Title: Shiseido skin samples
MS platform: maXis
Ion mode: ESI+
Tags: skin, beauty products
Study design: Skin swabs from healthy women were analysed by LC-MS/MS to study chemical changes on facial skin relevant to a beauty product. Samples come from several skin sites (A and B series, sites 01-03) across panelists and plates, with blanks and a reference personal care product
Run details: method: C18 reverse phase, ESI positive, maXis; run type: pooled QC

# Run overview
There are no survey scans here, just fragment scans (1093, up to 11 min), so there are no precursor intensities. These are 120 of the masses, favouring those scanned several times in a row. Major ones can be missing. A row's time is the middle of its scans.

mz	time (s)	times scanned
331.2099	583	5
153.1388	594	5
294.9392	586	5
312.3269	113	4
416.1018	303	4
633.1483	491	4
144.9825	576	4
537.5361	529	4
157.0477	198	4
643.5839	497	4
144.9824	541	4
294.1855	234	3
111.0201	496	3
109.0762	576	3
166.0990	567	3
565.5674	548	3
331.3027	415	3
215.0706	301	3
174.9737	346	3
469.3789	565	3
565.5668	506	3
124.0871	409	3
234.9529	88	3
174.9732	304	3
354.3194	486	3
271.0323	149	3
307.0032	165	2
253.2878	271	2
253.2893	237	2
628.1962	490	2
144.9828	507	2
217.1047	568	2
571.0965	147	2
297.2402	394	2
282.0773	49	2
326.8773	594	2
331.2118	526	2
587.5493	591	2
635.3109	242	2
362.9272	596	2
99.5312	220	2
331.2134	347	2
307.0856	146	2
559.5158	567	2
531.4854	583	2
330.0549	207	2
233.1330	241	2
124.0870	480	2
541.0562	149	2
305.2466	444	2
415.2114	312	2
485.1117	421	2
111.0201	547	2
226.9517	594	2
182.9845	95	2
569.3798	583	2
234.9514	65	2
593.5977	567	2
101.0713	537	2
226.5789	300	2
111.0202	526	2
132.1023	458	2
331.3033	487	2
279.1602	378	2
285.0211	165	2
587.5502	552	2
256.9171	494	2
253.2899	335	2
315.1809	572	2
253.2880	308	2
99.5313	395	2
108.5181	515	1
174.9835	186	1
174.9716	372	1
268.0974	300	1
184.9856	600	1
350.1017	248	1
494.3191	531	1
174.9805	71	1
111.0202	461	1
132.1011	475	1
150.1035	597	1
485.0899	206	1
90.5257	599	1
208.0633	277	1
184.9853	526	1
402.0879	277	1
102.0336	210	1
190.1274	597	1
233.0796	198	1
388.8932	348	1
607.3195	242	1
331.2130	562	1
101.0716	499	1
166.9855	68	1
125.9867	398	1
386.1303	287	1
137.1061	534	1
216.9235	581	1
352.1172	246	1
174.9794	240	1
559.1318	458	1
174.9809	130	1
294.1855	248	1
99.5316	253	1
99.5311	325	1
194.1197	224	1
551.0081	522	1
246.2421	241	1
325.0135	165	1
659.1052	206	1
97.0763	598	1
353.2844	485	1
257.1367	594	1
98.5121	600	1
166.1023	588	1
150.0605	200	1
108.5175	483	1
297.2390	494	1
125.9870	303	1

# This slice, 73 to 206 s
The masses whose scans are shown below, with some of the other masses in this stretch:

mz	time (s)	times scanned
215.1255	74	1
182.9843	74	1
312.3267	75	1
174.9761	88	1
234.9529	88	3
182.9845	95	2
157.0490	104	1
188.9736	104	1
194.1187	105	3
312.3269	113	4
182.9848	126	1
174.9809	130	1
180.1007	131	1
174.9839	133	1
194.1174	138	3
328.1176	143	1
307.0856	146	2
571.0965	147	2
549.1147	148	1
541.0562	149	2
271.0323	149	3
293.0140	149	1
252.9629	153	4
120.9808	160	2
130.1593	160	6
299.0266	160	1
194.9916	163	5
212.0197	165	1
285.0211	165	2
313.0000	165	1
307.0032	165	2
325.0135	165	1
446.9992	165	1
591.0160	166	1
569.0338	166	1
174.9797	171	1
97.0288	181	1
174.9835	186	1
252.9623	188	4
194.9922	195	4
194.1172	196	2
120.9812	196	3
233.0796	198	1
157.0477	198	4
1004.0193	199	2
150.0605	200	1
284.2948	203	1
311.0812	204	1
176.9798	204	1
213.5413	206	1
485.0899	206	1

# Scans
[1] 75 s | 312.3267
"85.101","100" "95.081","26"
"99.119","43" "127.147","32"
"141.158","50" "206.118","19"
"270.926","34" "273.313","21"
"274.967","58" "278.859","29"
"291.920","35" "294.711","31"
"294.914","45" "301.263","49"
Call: Best ion formula, uncertain: C20H42NO+.

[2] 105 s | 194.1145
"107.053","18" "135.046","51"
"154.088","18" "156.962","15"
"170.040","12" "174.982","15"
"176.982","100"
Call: Reads as inorganic or metal-containing ion. This scan alone may not settle the call. Confidence 0.74.

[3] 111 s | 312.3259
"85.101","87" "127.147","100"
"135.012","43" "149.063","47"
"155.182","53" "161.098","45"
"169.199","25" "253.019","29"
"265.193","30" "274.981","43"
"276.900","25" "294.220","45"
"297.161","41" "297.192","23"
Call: Best ion formula, uncertain: C20H42NO+. Some main peaks are unassigned, so the spectrum may be mixed.

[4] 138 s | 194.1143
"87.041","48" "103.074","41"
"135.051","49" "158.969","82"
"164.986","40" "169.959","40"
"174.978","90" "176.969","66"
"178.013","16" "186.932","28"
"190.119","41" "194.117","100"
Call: Reads as inorganic or metal-containing ion. This scan alone may not settle the call. Confidence 0.70.

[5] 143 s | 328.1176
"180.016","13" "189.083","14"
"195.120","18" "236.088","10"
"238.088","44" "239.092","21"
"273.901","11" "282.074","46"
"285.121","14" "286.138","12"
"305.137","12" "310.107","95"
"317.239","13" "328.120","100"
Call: C18H18NO5+; most likely C18H17NO5 as [M+H]+. No structure assigned. This scan alone may not settle the call. Confidence 0.89.
Assigned peaks:
m/z 238.088 C15H12NO2+ loss of C3H6O3
m/z 282.074 C16H12NO4+ loss of C2H6O
m/z 310.107 C18H16NO4+ loss of H2O
m/z 328.120 C18H18NO5+ (precursor)

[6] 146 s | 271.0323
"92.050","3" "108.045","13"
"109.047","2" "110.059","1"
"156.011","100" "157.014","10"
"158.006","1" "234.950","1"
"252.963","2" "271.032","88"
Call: [M+H]+ of sulfamethizole (C9H10N4O2S2); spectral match. Cc1nnc(NS(=O)(=O)c2ccc(N)cc2)s1.
Assigned peaks:
m/z 92.050 C6H6N+ from *c1ccc(N)cc1
m/z 108.045 C6H6NO+
m/z 156.011 C6H6NO2S+ from *S(=O)(=O)c1ccc(N)cc1
m/z 271.032 C9H11N4O2S2+ (precursor)

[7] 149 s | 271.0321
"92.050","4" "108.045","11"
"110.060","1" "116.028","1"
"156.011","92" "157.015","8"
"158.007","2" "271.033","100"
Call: Level 2: sulfamethizole | C9H10N4O2S2 | [M+H]+ | c1cc(N)ccc1S(=O)(=O)Nc1nnc(C)s1.
Assigned peaks:
m/z 92.050 C6H6N+ from *c1ccc(N)cc1
m/z 108.045 C6H6NO+
m/z 116.028 C3H6N3S+
m/z 156.011 C6H6NO2S+ from *S(=O)(=O)c1ccc(N)cc1
m/z 271.033 C9H11N4O2S2+ (precursor)

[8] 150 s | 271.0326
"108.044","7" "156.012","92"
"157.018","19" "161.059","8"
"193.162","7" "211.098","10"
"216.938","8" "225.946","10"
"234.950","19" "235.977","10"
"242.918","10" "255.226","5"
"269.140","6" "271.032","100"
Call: [M+H]+ of C9H10N4O2S2; best candidate, uncertain: sulfamethizole, Cc1nnc(NS(=O)(=O)c2ccc(N)cc2)s1. Confidence 0.67.
Assigned peaks:
m/z 108.044 C6H6NO+
m/z 156.012 C6H6NO2S+
m/z 271.032 C9H11N4O2S2+ (precursor)
Chance of each structure for C9H10N4O2S2 [M+H]+:
67% sulfamethizole, Cc1nnc(NS(=O)(=O)c2ccc(N)cc2)s1
33% none of these

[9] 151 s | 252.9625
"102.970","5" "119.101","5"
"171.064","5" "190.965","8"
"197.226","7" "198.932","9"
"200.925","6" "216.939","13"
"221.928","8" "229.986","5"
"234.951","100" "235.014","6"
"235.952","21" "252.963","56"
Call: Reads as inorganic or metal-containing ion. Confidence 0.80.

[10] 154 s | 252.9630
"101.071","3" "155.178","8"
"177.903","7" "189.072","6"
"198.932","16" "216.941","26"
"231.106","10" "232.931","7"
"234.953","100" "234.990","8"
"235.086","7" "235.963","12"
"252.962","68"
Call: Reads as inorganic or metal-containing ion. Confidence 0.80.

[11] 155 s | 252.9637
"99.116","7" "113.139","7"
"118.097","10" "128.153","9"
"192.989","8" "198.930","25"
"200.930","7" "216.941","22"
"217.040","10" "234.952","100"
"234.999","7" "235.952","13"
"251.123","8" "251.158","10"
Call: Reads as inorganic or metal-containing ion. Confidence 0.80.

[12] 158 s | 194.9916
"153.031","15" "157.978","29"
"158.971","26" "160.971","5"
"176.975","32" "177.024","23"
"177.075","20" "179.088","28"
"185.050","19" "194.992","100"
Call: Ion formula C6H4NaO6+; adduct and structure open. This scan alone may not settle the call.

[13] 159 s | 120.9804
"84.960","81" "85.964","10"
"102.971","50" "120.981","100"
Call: Reads as inorganic or metal-containing ion. This scan alone may not settle the call. Confidence 0.76.

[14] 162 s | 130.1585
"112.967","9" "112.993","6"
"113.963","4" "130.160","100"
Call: Best ion formula, uncertain: C8H20N+.

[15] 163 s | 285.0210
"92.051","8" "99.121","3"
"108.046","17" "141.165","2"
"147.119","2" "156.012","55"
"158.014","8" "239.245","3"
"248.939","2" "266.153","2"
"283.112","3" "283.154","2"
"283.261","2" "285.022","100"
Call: [M+H]+ of C10H9ClN4O2S, probably Sulfachloropyridazine, Nc1ccc(S(=O)(=O)Nc2ccc(Cl)nn2)cc1. This scan alone may not settle the call. Confidence 0.77.
Assigned peaks:
m/z 156.012 C6H6NO2S+ from *S(=O)(=O)c1ccc(N)cc1
m/z 285.022 C10H10ClN4O2S+ (precursor)
Chance of each structure for C10H9ClN4O2S [M+H]+:
77% Sulfachloropyridazine, Nc1ccc(S(=O)(=O)Nc2ccc(Cl)nn2)cc1
10% Sulfaclozine, Nc1ccc(S(=O)(=O)Nc2cncc(Cl)n2)cc1
13% none of these

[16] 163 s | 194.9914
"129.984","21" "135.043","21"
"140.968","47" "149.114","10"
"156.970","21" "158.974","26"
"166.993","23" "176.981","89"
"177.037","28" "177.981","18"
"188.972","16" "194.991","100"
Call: Ion formula C6H4NaO6+; adduct and structure open. This scan alone may not settle the call.

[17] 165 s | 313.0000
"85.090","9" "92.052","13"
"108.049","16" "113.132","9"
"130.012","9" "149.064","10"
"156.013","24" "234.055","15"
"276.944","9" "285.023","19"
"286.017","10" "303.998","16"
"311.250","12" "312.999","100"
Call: No confident formula. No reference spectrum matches.

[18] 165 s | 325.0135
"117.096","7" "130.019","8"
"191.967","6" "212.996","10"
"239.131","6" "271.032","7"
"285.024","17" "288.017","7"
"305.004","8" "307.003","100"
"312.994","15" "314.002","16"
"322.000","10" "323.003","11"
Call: Mass differences fit H2O to 307.003. No confident formula. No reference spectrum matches.

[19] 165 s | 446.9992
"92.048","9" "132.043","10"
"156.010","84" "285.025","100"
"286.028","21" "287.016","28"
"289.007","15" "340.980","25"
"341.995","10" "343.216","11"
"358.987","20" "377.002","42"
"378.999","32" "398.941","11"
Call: Reads as metal adduct ion. Confidence 0.53.

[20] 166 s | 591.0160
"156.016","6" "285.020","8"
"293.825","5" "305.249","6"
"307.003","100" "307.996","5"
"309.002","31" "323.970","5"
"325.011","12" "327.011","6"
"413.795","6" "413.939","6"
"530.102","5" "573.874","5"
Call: Appears at about the same time as scan 15, and together they fit one molecule, C10H9ClN4O2S, as [M+H]+ there and [2M+Na]+ here. The ion is then C20H18Cl2N8NaO4S2+.

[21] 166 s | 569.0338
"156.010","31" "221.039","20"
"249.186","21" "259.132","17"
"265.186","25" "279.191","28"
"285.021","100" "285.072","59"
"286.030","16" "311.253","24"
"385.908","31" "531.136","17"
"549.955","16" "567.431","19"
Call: Comes out with scan 15, and together they fit one molecule, C10H9ClN4O2S, as [M+H]+ there and [2M+H]+ here. So this ion is probably C20H19Cl2N8O4S2+.

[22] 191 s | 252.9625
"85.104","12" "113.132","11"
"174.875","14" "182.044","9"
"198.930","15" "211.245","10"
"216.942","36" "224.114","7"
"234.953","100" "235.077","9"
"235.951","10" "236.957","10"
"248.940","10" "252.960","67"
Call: Reads as inorganic or metal-containing ion. Confidence 0.80.

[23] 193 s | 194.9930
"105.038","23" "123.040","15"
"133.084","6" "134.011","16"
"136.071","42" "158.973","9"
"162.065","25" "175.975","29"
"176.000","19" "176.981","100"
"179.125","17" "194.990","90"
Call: Reads as inorganic or metal-containing ion. This scan alone may not settle the call. Confidence 0.78.

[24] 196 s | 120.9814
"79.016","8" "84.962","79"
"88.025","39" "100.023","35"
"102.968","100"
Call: Reads as inorganic or metal-containing ion. This scan alone may not settle the call. Confidence 0.75.

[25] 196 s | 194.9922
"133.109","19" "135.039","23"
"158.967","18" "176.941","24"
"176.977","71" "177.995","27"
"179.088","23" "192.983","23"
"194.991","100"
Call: Best ion formula, uncertain: C6H4NaO6+. This scan alone may not settle the call. Some main peaks are unassigned, so the spectrum may be mixed.

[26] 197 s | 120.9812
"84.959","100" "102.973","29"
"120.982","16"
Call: Reads as inorganic or metal-containing ion. This scan alone may not settle the call. Confidence 0.76.

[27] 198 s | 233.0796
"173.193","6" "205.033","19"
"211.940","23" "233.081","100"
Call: Best ion formula, uncertain: C11H14NaO4+. Another ion of the same compound would help confirm this.

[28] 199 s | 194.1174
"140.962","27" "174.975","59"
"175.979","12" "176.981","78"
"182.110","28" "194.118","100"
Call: Best ion formula, uncertain: C11H16NO2+. Some main peaks are unassigned, so the spectrum may be mixed.

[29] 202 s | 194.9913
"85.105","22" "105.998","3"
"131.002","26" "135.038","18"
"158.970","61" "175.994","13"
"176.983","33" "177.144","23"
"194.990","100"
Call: Reads as inorganic or metal-containing ion. This scan alone may not settle the call. Confidence 0.78.

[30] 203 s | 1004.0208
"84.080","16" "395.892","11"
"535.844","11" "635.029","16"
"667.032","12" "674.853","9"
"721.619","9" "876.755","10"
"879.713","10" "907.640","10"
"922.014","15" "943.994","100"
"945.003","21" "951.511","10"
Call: Mass differences fit C2H4O2 to 943.994. Fragments with one fitting formula: 84.080 C5H10N+. No confident formula. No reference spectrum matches.

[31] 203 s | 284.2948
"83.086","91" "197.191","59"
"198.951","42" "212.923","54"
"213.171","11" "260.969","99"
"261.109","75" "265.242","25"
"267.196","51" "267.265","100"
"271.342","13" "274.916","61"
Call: Best ion formula, uncertain: C18H38NO+.

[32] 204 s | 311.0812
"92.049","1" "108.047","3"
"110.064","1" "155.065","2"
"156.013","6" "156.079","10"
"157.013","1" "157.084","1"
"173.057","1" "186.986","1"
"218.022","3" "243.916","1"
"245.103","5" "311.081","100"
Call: Level 3: C12H14N4O4S | [M+H]+ | Sulfadimethoxine or isomer | COc1cc(NS(=O)(=O)c2ccc(N)cc2)nc(OC)n1.
Assigned peaks:
m/z 92.049 C6H6N+
m/z 155.065 C7H11N2S+
m/z 156.013 C6H6NO2S+
m/z 173.057 C6H9N2O4+
m/z 245.103 C12H13N4O2+ loss of H2O2S
m/z 311.081 C12H15N4O4S+ (precursor)

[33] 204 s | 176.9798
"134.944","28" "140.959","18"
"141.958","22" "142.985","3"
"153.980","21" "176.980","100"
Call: Best ion formula, uncertain: C6H2NaO5+. Another ion of the same compound would help confirm this.

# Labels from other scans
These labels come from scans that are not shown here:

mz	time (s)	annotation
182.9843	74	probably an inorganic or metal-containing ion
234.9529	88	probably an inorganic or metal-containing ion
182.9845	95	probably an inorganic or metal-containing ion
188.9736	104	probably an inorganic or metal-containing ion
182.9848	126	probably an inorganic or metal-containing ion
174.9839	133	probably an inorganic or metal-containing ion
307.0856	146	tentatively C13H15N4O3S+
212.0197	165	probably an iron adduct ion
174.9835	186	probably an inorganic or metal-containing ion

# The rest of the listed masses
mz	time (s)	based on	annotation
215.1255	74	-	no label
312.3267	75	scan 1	tentatively C20H42NO+
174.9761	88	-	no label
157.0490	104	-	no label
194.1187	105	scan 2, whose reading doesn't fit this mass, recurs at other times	no label (perhaps background, or a peak's tail)
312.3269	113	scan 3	tentatively C20H42NO+ (the spectrum may be mixed)
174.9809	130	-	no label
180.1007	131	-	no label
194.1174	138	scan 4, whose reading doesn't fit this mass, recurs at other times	no label (perhaps background, or a peak's tail)
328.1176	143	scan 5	probably C18H17NO5 [M+H]+
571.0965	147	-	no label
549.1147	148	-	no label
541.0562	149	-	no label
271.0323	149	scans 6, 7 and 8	putatively sulfamethizole, C9H10N4O2S2 [M+H]+, often an added standard
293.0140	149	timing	probably [M+Na]+ of the molecule that gives 271.0323 (putatively sulfamethizole), often an added standard
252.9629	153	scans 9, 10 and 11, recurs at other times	probably an inorganic or metal-containing ion (perhaps background, or a peak's tail)
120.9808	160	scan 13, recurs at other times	probably an inorganic or metal-containing ion (perhaps background, or a peak's tail)
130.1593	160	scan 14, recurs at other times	tentatively C8H20N+ (perhaps background, or a peak's tail)
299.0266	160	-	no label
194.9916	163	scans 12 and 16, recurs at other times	probably C6H4NaO6+ (perhaps background, or a peak's tail)
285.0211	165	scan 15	likely Sulfachloropyridazine, C10H9ClN4O2S [M+H]+, often an added standard
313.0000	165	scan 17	no label
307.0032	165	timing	probably [M+Na]+ of the molecule that gives 285.0211 (likely Sulfachloropyridazine), often an added standard
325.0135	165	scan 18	no label
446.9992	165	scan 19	probably a metal adduct ion
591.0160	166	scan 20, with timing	probably [2M+Na]+ of the molecule that gives 285.0211 (likely Sulfachloropyridazine), often an added standard
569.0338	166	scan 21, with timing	probably [2M+H]+ of the molecule that gives 285.0211 (likely Sulfachloropyridazine), often an added standard
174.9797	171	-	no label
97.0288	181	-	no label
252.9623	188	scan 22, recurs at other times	probably an inorganic or metal-containing ion (perhaps background, or a peak's tail)
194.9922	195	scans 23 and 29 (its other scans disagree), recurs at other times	probably an inorganic or metal-containing ion (perhaps background, or a peak's tail)
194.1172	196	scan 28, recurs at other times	tentatively C11H16NO2+ (the spectrum may be mixed) (perhaps background, or a peak's tail)
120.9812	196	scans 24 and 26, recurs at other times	probably an inorganic or metal-containing ion (perhaps background, or a peak's tail)
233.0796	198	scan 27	tentatively C11H14NaO4+
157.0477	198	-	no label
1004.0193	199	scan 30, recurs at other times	no label (perhaps background, or a peak's tail)
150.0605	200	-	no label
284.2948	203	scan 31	tentatively C18H38NO+
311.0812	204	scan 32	tentatively Sulfadimethoxine or an isomer, C12H14N4O4S [M+H]+, often an added standard
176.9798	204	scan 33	tentatively C6H2NaO5+
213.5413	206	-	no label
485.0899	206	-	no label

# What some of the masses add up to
- At 149 s, 2 masses probably come from one molecule, putatively sulfamethizole (C9H10N4O2S2), often an added standard: 271.0323 [M+H]+ and 293.0140 [M+Na]+.
- At 165 s, 4 masses probably come from one molecule, likely Sulfachloropyridazine (C10H9ClN4O2S), often an added standard: 285.0211 [M+H]+, 307.0032 [M+Na]+, 569.0338 [2M+H]+ and 591.0160 [2M+Na]+.